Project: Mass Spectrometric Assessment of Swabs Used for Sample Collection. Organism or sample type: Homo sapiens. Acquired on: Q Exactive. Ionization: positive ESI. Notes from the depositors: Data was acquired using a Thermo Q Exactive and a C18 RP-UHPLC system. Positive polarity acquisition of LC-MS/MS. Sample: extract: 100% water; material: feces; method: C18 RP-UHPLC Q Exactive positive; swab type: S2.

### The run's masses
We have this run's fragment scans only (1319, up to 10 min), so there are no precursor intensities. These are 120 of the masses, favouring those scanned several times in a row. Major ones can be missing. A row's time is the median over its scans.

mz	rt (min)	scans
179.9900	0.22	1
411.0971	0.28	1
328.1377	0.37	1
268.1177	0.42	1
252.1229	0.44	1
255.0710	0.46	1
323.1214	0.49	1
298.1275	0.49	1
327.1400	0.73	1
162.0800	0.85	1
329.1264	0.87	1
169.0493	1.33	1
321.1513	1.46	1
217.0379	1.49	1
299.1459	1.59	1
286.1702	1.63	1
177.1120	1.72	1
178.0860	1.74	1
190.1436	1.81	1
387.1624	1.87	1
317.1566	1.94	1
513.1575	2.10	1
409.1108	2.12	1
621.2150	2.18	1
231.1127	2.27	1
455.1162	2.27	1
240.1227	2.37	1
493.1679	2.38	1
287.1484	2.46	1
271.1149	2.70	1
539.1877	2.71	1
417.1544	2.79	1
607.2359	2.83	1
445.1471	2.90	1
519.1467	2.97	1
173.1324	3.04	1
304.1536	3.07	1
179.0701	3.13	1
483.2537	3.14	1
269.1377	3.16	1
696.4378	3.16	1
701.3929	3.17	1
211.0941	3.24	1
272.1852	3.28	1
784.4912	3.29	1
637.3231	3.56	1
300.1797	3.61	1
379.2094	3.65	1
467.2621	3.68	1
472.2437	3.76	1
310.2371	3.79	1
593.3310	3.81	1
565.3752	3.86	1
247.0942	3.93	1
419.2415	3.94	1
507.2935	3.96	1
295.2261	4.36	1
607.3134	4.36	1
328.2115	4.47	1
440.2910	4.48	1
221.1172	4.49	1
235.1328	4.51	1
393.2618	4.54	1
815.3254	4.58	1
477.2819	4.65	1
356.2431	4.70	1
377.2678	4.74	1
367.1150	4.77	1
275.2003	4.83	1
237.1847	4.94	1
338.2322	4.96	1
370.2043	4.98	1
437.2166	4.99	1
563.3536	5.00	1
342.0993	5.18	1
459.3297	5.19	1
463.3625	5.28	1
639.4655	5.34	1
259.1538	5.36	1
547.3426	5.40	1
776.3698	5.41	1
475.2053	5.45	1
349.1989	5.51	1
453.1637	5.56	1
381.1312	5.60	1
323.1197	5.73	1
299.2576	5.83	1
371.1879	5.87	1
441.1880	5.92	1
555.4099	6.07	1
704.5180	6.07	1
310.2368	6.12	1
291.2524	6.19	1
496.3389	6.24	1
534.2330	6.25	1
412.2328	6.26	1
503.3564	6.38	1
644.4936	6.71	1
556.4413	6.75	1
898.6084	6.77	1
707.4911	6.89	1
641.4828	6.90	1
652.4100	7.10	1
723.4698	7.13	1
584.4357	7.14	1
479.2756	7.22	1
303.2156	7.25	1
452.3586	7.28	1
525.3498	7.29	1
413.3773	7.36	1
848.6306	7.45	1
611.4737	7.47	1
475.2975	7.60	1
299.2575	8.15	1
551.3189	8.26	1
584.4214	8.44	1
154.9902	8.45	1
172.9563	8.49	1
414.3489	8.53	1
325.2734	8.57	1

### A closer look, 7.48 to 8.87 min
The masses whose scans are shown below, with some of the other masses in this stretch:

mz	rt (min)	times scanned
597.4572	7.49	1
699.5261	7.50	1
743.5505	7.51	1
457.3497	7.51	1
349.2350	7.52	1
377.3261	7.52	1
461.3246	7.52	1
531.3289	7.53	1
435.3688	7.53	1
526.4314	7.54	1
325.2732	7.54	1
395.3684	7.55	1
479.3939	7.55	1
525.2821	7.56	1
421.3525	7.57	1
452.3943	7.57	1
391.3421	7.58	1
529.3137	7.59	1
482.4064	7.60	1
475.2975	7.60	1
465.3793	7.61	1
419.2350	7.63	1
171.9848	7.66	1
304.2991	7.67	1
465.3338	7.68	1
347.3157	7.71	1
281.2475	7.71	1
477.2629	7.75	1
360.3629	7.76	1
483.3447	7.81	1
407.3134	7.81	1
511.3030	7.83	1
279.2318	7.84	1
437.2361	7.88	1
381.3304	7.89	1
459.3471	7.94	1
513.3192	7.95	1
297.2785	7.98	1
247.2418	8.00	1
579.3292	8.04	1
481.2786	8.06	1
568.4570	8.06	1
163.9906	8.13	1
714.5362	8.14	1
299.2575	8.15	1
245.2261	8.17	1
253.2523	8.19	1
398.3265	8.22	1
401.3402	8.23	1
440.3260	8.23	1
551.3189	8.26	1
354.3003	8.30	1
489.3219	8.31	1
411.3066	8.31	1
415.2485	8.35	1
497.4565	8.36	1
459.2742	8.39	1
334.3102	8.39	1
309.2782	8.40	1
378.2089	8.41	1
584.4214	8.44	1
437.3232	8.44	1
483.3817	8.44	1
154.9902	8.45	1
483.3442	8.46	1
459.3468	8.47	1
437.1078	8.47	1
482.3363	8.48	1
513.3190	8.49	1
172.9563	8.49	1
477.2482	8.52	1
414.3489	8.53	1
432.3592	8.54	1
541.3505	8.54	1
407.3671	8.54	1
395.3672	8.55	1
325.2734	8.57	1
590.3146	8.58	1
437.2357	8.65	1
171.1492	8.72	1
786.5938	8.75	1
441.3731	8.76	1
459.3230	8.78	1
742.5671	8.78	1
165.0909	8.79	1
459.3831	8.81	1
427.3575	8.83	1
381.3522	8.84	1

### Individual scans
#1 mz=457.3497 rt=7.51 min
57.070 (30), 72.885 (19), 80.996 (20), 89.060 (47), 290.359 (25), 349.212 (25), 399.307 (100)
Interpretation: Tentative composition C24H50NaO6+.
Structure candidates for C24H50O6 [M+Na]+, most likely first: CCCCCCCCCCCCCCOCCOCCOCCOCCOCCO (18%); 3-[bis[2-(2-butoxyethoxy)ethoxy]methyl]heptane, CCCCOCCOCCOC(OCCOCCOCCCC)C(CC)CCCC (3%); something else (79%)
Peaks: 57.070 C4H9+; 399.307 C21H44NaO5+ (C3H6O lost)

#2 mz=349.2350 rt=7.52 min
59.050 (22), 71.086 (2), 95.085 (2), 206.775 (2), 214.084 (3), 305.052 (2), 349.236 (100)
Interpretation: Low-mass fragments fit 95.085 C7H11+, 71.086 C5H11+, 59.050 C3H7O+.

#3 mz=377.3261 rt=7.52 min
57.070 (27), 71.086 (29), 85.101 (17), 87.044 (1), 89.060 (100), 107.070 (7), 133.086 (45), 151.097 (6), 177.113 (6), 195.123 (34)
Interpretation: [M+H]+ of C21H44O5; a weak lead is 2-[2-[2-(2-tridecoxyethoxy)ethoxy]ethoxy]ethanol, CCCCCCCCCCCCCOCCOCCOCCOCCO or something close to it. Likely class: Organooxygen compounds.
Peaks: 57.070 C4H9+; 71.086 C5H11+; 85.101 C6H13+; 107.070 C4H11O3+; 151.097 C6H15O4+; 195.123 C8H19O5+

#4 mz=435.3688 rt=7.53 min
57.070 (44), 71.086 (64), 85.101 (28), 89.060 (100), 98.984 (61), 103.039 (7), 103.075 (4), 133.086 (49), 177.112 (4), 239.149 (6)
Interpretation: [M+H]+ of C24H50O6; a weak lead is CCCCCCCCCCCCCCOCCOCCOCCOCCOCCO or something close to it. Likely class: Organooxygen compounds.
Peaks: 57.070 C4H9+; 71.086 C5H11+; 85.101 C6H13+; 103.039 C4H7O3+; 103.075 C5H11O2+; 239.149 C10H23O6+

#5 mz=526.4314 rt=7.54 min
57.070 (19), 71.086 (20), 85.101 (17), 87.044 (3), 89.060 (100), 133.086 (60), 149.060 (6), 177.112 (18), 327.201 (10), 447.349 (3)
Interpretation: [M+NH4]+ of C27H56O8; a weak lead is CCCCCCCCCCCCCOCCOCCOCCOCCOCCOCCOCCO or something close to it. Likely class: Organooxygen compounds.
Peaks: 57.070 C4H9+; 71.086 C5H11+; 85.101 C6H13+; 149.060 C9H9O2+; 327.201 C14H31O8+

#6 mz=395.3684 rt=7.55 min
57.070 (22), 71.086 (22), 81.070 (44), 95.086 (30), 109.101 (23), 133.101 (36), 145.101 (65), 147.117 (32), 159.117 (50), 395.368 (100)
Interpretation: C29H47+; most likely C29H50O2 as [M+H-2H2O]+. No structure assigned. Likely class: Steroids and steroid derivatives.
Peaks: 57.070 C4H9+; 71.086 C5H11+; 81.070 C6H9+; 95.086 C7H11+; 109.101 C8H13+; 133.101 C10H13+; 145.101 C11H13+; 147.117 C11H15+; 159.117 C12H15+; 395.368 C29H47+ precursor

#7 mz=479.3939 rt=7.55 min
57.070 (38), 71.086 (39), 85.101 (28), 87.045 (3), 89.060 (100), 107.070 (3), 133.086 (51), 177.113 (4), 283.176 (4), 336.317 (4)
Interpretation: [M+H]+ of C26H54O7; a weak lead is 3,6,9,12,15,18-Hexaoxadotriacontan-1-ol, CCCCCCCCCCCCCCOCCOCCOCCOCCOCCOCCO or something close to it. Likely class: Organooxygen compounds.
Peaks: 57.070 C4H9+; 71.086 C5H11+; 85.101 C6H13+; 283.176 C12H27O7+

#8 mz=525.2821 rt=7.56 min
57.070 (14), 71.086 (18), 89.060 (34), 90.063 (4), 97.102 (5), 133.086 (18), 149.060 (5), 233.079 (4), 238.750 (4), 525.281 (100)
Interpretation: Formula candidates: C24H46O10P+ 0.59; C29H42NaO7+ 0.37. Top candidate: [M+H]+ of C24H45O10P. Under C24H46O10P+: assigned product ions: 233.079 C6H18O7P+, 149.060 C9H9O2+, 133.086 C6H13O3+, 97.102 C7H13+, 89.060 C4H9O2+, 71.086 C5H11+, 57.070 C4H9+.

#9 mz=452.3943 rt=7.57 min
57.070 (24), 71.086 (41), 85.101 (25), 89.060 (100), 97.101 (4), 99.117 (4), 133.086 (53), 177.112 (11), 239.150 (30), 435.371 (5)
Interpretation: Comes out with scan 4, and the two masses fit one molecule, C24H50O6, as [M+H]+ there and [M+NH4]+ here. [M+NH4]+ of C24H50O6; a weak lead is CCCCCCCCCCCCCCOCCOCCOCCOCCOCCO or something close to it. Likely class: Organooxygen compounds.
Peaks: 57.070 C4H9+; 71.086 C5H11+; 85.101 C6H13+; 239.150 C10H23O6+

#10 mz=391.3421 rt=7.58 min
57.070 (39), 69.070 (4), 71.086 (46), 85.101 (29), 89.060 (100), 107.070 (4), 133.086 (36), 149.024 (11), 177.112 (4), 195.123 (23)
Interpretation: [M+H]+ of C22H46O5; a weak lead is 2-[2-[2-(2-tetradecoxyethoxy)ethoxy]ethoxy]ethanol, CCCCCCCCCCCCCCOCCOCCOCCOCCO or something close to it. Likely class: Organooxygen compounds.
Peaks: 57.070 C4H9+; 69.070 C5H9+; 71.086 C5H11+; 85.101 C6H13+; 107.070 C4H11O3+; 195.123 C8H19O5+

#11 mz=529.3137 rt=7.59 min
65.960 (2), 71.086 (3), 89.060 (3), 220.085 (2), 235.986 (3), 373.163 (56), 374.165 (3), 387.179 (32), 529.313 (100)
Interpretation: Formula candidates: C29H46NaO7+ 0.18. Low-mass fragments fit 89.060 C4H9O2+.

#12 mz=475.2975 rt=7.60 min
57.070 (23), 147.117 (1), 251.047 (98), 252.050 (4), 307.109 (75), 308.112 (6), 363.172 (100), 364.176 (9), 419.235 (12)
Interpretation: [M+H]+ of C28H43O4P; best candidate, uncertain: bis(2,4-ditert-butylphenyl) hydrogen phosphate, CC(C)(C)c1ccc(OP(=O)(O)Oc2ccc(C(C)(C)C)cc2C(C)(C)C)c(C(C)(C)C)c1. Likely class: Organic phosphoric acids and derivatives.
Structure candidates for C28H43O4P [M+H]+, most likely first: bis(2,4-ditert-butylphenyl) hydrogen phosphate, CC(C)(C)c1ccc(OP(=O)(O)Oc2ccc(C(C)(C)C)cc2C(C)(C)C)c(C(C)(C)C)c1 (58%); something else (42%)
Peaks: 57.070 C4H9+; 251.047 C12H12O4P+; 307.109 C16H20O4P+; 363.172 C20H28O4P+; 419.235 C24H36O4P+ (C4H8 lost)

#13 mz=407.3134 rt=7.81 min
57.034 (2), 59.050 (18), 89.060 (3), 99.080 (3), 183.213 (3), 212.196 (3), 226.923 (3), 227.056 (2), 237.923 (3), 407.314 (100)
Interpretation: Formula candidates: C25H43O4+ 0.33. Low-mass fragments fit 89.060 C4H9O2+, 59.050 C3H7O+, 57.034 C3H5O+. Often a marker: 89.060 (polyethylene glycol unit); isomers are possible.

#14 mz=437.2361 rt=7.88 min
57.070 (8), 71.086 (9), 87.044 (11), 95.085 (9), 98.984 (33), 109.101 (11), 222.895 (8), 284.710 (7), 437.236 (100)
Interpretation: Formula candidates: C18H38NaO10+ 0.32. Low-mass fragments fit 109.101 C8H13+, 95.085 C7H11+, 87.044 C4H7O2+, 71.086 C5H11+, 57.070 C4H9+.

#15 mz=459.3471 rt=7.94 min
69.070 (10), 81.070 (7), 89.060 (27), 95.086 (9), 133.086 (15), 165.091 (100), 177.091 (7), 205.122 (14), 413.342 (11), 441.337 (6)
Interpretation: C29H47O4+; most likely C29H46O4 as [M+H]+. No structure assigned. Likely class: Prenol lipids.
Structure candidates for C29H46O4 [M+H]+, most likely first: CC(=CCCC(C)CCCC(C)CCCC1(C)CCc2c(C)c(O)c(C)c(C)c2O1)C(=O)O (in silico) (12%); Cc1c(C)c2c(c(C=O)c1O)CCC(C)(C(=O)CCC(C)CCCC(C)CCCC(C)C)O2 (3%); something else (85%)
Peaks: 69.070 C5H9+; 81.070 C6H9+; 95.086 C7H11+; 165.091 C10H13O2+; 177.091 C11H13O2+; 205.122 C13H17O2+; 413.342 C28H45O2+ (CH2O2 lost); 441.337 C29H45O3+ (H2O lost)

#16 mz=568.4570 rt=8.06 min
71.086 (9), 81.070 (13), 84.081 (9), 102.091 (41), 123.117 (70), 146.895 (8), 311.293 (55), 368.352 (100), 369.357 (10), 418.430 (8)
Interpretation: Composition C33H62NO6+; not identified further. Likely class: Fatty Acyls.
Peaks: 71.086 C5H11+; 81.070 C6H9+; 84.081 C5H10N+; 102.091 C5H12NO+; 123.117 C9H15+; 311.293 C20H39O2+; 368.352 C23H46NO2+

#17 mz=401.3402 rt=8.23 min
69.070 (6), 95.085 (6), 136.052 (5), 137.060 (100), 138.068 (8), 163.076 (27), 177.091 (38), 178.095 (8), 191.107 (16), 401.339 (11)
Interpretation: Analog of delta-Tocopherol (Cc1cc(O)cc2c1OC(C)(CCCC(C)CCCC(C)CCCC(C)C)CC2); mass difference -2.0157, -H2. Formula C27H44O2, [M+H]+. Suggests two fewer hydrogens (one more ring or double bond). Treat the relationship as a lead only.
Peaks: 69.070 C5H9+; 95.085 C7H11+; 137.060 C8H9O2+; 163.076 C10H11O2+; 177.091 C11H13O2+; 191.107 C12H15O2+; 401.339 C27H45O2+ precursor

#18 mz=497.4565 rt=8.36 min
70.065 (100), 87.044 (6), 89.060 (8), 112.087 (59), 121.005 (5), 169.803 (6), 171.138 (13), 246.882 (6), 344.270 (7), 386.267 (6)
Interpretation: Low-mass fragments fit 171.138 C10H19O2+, 112.087 C5H10N3+, 89.060 C4H9O2+, 87.044 C4H7O2+, 70.065 C4H8N+. Often a marker: 70.065 (proline immonium); isomers are possible.

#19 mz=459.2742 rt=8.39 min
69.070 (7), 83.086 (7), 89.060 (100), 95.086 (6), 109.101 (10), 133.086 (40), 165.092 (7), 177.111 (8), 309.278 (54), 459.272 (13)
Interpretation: Low-mass fragments fit 133.086 C6H13O3+, 109.101 C8H13+, 95.086 C7H11+, 89.060 C4H9O2+, 83.086 C6H11+, 69.070 C5H9+. Often a marker: 133.086 (polyethylene glycol unit), 89.060 (polyethylene glycol unit); isomers are possible.

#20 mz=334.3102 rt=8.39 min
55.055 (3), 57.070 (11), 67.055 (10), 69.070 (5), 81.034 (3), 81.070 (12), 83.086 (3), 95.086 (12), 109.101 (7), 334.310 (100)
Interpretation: Composition C22H40NO+; not identified further. Likely class: Fatty Acyls.
Peaks: 55.055 C4H7+; 57.070 C4H9+; 67.055 C5H7+; 69.070 C5H9+; 81.034 C5H5O+; 81.070 C6H9+; 83.086 C6H11+; 95.086 C7H11+; 109.101 C8H13+; 334.310 C22H40NO+ precursor

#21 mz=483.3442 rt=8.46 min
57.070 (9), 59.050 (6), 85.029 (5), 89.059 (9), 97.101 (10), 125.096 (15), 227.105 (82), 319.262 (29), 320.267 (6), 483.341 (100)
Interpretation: Formula candidates: C29H48NaO4+ 0.34. Low-mass fragments fit 125.096 C8H13O+, 97.101 C7H13+, 89.059 C4H9O2+, 85.029 C4H5O2+, 59.050 C3H7O+, 57.070 C4H9+.

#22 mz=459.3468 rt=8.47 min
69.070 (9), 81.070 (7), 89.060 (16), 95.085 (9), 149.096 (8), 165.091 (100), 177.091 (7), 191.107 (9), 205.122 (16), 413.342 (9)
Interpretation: Composition C29H47O4+; not identified further. Likely class: Prenol lipids.
Peaks: 69.070 C5H9+; 81.070 C6H9+; 95.085 C7H11+; 149.096 C10H13O+; 165.091 C10H13O2+; 177.091 C11H13O2+; 191.107 C12H15O2+; 205.122 C13H17O2+; 413.342 C28H45O2+ (CH2O2 lost)

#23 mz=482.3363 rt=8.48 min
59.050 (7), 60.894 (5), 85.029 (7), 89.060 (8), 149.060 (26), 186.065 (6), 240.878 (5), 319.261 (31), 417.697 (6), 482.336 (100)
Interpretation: Low-mass fragments fit 89.060 C4H9O2+, 85.029 C4H5O2+, 59.050 C3H7O+. Often a marker: 89.060 (polyethylene glycol unit); isomers are possible.

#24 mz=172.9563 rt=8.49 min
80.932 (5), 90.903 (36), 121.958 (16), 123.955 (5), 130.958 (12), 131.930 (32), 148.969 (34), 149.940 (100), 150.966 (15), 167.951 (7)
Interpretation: Likely inorganic or metal-containing ion.

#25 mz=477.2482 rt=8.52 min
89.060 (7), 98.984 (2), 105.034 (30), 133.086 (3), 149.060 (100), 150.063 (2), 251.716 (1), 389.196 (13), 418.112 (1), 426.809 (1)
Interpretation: Formula candidates: C26H37O8+ 0.75. Top candidate: [M+H]+ of C26H36O8. Under C26H37O8+: assigned product ions: 389.196 C22H29O6+, 149.060 C9H9O2+, 105.034 C7H5O+, 89.060 C4H9O2+.

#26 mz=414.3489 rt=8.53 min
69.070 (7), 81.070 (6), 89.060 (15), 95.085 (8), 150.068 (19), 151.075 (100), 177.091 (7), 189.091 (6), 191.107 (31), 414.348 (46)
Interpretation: Formula candidates: C24H49NO2P+ 0.25. Low-mass fragments fit 95.085 C7H11+, 89.060 C4H9O2+, 81.070 C6H9+, 69.070 C5H9+.

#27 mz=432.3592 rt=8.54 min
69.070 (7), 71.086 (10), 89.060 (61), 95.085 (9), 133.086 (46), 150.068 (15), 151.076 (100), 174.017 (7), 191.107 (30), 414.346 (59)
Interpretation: Low-mass fragments fit 133.086 C6H13O3+, 95.085 C7H11+, 89.060 C4H9O2+, 71.086 C5H11+, 69.070 C5H9+. Often a marker: 133.086 (polyethylene glycol unit), 89.060 (polyethylene glycol unit); isomers are possible.

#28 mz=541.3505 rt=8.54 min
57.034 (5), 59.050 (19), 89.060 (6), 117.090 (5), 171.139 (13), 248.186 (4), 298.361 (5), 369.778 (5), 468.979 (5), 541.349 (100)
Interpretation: Formula candidates: C25H53N2O8S+ 0.45; C33H49O6+ 0.16. Low-mass fragments fit 171.139 C10H19O2+, 89.060 C4H9O2+, 59.050 C3H7O+, 57.034 C3H5O+. Often a marker: 89.060 (polyethylene glycol unit); isomers are possible.

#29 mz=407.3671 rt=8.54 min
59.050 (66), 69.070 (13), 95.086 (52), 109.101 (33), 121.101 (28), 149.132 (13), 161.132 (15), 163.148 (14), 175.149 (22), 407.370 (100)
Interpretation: Low-mass fragments fit 163.148 C12H19+, 161.132 C12H17+, 149.132 C11H17+, 121.101 C9H13+, 109.101 C8H13+, 95.086 C7H11+, 69.070 C5H9+, 59.050 C3H7O+.

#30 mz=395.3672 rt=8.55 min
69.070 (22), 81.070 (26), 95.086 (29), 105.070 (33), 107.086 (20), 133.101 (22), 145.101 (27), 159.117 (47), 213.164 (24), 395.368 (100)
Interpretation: C29H47+; most likely C29H50O2 as [M+H-2H2O]+. No structure assigned. Likely class: Steroids and steroid derivatives.
Peaks: 69.070 C5H9+; 81.070 C6H9+; 95.086 C7H11+; 105.070 C8H9+; 107.086 C8H11+; 133.101 C10H13+; 145.101 C11H13+; 159.117 C12H15+; 213.164 C16H21+; 395.368 C29H47+ precursor

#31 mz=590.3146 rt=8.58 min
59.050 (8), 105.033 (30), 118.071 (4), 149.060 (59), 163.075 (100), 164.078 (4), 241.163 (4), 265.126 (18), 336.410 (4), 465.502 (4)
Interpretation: Formula candidates: C32H48NO7S+ 0.20. Low-mass fragments fit 59.050 C3H7O+.

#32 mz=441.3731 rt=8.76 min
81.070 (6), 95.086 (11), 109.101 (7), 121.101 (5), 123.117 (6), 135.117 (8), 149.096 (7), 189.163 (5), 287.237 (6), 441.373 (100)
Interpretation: Neutral formula C30H48O2 ([M+H]+); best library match 11-oxo-alpha-amyrin, SMILES CC1CCC2(C)CCC3(C)C(=CC(=O)C4C5(C)CCC(O)C(C)(C)C5CCC43C)C2C1C. Belongs to Lipids and lipid-like molecules / Prenol lipids.
Peaks: 81.070 C6H9+; 95.086 C7H11+; 109.101 C8H13+; 121.101 C9H13+; 123.117 C9H15+; 135.117 C10H15+; 149.096 C10H13O+; 189.163 C14H21+; 287.237 C20H31O+; 441.373 C30H49O2+ precursor

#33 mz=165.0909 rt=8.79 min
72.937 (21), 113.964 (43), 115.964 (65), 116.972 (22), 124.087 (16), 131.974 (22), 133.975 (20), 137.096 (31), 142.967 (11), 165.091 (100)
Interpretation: Tentative composition C10H13O2+. Some main peaks are unassigned, so the spectrum may be mixed.

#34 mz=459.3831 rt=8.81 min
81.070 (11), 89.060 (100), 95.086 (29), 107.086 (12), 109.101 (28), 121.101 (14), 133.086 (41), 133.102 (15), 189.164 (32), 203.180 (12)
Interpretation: C30H51O3+; most likely C30H50O3 as [M+H]+. No structure assigned. Likely class: Prenol lipids.
Structure candidates for C30H50O3 [M+H]+, most likely first: Primulagenin A, CC1(C)CCC2(CO)C(O)CC3(C)C(=CCC4C5(C)CCC(O)C(C)(C)C5CCC43C)C2C1 (16%); CC1CCC2(C(O)O)CCC3(C)C(=CCC4C5(C)CCC(O)C(C)(C)C5CCC43C)C2C1C (7%); CC1C2C3CCC4C5(C)CCC(O)C(C)(C)C5CCC4(C)C3(C)CC(O)C2(C)CC2OC21C (6%); Heliantriol B2, C=C(C)C1CCC2(CO)C(O)CC3(C)C(CCC4C5(C)CCC(O)C(C)(C)C5CCC43C)C12 (4%); CC(C(=O)O)C1CCC2(C)CCC3(C)C(CCC4C5(C)CCC(O)C(C)(C)C5CCC43C)C12 (3%); something else (64%)
Peaks: 81.070 C6H9+; 95.086 C7H11+; 107.086 C8H11+; 109.101 C8H13+; 121.101 C9H13+; 133.102 C10H13+; 189.164 C14H21+; 203.180 C15H23+

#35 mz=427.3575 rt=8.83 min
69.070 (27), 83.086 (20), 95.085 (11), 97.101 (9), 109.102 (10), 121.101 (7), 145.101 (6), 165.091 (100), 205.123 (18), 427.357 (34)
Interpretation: [M+H]+ of C29H46O2; a weak lead is CC(C)=CCCC(C)=CCCC(C)CCCC1(C)CCc2c(C)c(O)c(C)c(C)c2O1 or something close to it. Likely class: Prenol lipids.
Structure candidates for C29H46O2 [M+H]+, most likely first: CC(C)=CCCC(C)=CCCC(C)CCCC1(C)CCc2c(C)c(O)c(C)c(C)c2O1 (29%); something else (71%)
Peaks: 69.070 C5H9+; 83.086 C6H11+; 95.085 C7H11+; 97.101 C7H13+; 109.102 C8H13+; 121.101 C9H13+; 145.101 C11H13+; 165.091 C10H13O2+; 205.123 C13H17O2+; 427.357 C29H47O2+ precursor

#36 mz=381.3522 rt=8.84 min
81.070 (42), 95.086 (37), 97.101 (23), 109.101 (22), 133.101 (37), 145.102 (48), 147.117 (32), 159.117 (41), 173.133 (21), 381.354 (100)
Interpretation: C28H45+; most likely C28H48O2 as [M+H-2H2O]+. No structure assigned. Likely class: Steroids and steroid derivatives.
Peaks: 81.070 C6H9+; 95.086 C7H11+; 97.101 C7H13+; 109.101 C8H13+; 133.101 C10H13+; 145.102 C11H13+; 147.117 C11H15+; 159.117 C12H15+; 173.133 C13H17+; 381.354 C28H45+ precursor

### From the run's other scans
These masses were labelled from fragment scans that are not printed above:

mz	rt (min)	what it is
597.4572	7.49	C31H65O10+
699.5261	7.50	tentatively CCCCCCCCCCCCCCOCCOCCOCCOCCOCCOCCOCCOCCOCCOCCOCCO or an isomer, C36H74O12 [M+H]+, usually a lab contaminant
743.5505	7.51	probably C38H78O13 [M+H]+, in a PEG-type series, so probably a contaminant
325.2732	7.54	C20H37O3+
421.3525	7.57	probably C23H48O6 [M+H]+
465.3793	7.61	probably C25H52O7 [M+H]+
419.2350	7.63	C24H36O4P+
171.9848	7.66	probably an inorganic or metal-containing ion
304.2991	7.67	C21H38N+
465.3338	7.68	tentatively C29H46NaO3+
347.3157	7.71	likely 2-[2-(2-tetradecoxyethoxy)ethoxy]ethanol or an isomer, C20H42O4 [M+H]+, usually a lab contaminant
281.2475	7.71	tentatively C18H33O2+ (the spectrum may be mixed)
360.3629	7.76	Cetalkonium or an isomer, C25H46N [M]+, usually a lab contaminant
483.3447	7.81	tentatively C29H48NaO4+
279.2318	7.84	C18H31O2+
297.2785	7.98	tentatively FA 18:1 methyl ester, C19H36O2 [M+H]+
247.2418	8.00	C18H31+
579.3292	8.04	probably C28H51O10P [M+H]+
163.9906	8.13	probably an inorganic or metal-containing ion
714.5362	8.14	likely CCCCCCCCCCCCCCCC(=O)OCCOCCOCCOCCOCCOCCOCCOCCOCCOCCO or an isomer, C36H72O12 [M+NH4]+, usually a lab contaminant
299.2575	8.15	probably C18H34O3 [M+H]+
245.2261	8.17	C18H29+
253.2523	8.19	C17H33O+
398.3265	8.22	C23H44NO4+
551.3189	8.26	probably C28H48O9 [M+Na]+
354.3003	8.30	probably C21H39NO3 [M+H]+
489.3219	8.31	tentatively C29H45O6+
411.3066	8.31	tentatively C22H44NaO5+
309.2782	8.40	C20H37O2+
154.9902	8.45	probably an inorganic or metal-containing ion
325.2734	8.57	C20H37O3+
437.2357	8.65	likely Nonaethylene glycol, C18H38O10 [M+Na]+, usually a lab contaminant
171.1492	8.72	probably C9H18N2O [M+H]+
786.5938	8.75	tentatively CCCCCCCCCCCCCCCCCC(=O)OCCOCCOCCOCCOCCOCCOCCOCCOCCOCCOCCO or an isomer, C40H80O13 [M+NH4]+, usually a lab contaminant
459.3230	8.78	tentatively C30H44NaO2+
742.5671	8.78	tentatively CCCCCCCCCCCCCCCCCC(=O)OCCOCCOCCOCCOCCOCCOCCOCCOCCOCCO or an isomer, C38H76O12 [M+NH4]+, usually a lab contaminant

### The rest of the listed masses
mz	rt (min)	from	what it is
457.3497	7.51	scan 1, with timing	probably [M+Na]+ of the molecule that gives 435.3688 (tentatively CCCCCCCCCCCCCCOCCOCCOCCOCCOCCO or an isomer), usually a lab contaminant
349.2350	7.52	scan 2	no label
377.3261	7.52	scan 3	tentatively 2-[2-[2-(2-tridecoxyethoxy)ethoxy]ethoxy]ethanol or an isomer, C21H44O5 [M+H]+, usually a lab contaminant
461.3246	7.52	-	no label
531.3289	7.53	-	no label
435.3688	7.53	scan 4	tentatively CCCCCCCCCCCCCCOCCOCCOCCOCCOCCO or an isomer, C24H50O6 [M+H]+, usually a lab contaminant
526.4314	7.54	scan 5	tentatively CCCCCCCCCCCCCOCCOCCOCCOCCOCCOCCOCCO or an isomer, C27H56O8 [M+NH4]+, usually a lab contaminant
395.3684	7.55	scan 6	probably C29H50O2 [M+H-2H2O]+
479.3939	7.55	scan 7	tentatively 3,6,9,12,15,18-Hexaoxadotriacontan-1-ol or an isomer, C26H54O7 [M+H]+, usually a lab contaminant
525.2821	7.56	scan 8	no label
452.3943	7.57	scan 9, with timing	probably [M+NH4]+ of the molecule that gives 435.3688 (tentatively CCCCCCCCCCCCCCOCCOCCOCCOCCOCCO or an isomer), usually a lab contaminant
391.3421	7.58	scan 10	tentatively 2-[2-[2-(2-tetradecoxyethoxy)ethoxy]ethoxy]ethanol or an isomer, C22H46O5 [M+H]+, usually a lab contaminant
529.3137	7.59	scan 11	no label
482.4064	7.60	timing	probably [M+NH4]+ of the molecule that gives 465.3793 (C25H52O7)
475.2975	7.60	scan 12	tentatively bis(2,4-ditert-butylphenyl) hydrogen phosphate, C28H43O4P [M+H]+, usually a lab contaminant
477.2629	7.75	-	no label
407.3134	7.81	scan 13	no label
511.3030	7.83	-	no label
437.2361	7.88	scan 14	no label
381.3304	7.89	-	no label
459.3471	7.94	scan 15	probably C29H46O4 [M+H]+
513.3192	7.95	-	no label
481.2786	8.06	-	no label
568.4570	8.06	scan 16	C33H62NO6+
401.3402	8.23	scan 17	probably C27H44O2 [M+H]+
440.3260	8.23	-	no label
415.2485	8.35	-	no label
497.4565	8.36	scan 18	no label
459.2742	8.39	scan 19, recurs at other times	no label (perhaps background, or a peak's tail)
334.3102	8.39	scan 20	C22H40NO+
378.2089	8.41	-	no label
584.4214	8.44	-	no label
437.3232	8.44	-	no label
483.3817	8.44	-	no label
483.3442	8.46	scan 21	no label
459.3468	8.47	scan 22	C29H47O4+
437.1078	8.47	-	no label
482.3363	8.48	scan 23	no label
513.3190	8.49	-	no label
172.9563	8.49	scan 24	probably an inorganic or metal-containing ion
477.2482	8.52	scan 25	no label
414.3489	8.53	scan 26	no label
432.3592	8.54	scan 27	no label
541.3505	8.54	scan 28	no label
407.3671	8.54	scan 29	no label
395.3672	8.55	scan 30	probably C29H50O2 [M+H-2H2O]+
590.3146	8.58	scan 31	no label
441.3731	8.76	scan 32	putatively 11-oxo-alpha-amyrin, C30H48O2 [M+H]+
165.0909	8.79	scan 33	tentatively C10H13O2+ (the spectrum may be mixed)
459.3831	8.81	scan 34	probably C30H50O3 [M+H]+
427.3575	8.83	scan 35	tentatively CC(C)=CCCC(C)=CCCC(C)CCCC1(C)CCc2c(C)c(O)c(C)c(C)c2O1 or an isomer, C29H46O2 [M+H]+
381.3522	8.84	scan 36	probably C28H48O2 [M+H-2H2O]+

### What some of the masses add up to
- At 7.53 min, 3 masses probably come from one molecule, tentatively CCCCCCCCCCCCCCOCCOCCOCCOCCOCCO or an isomer (C24H50O6), usually a lab contaminant: 435.3688 [M+H]+, 457.3497 [M+Na]+ and 452.3943 [M+NH4]+.
- At 7.61 min, 2 masses probably come from one molecule, C25H52O7: 465.3793 [M+H]+ and 482.4064 [M+NH4]+.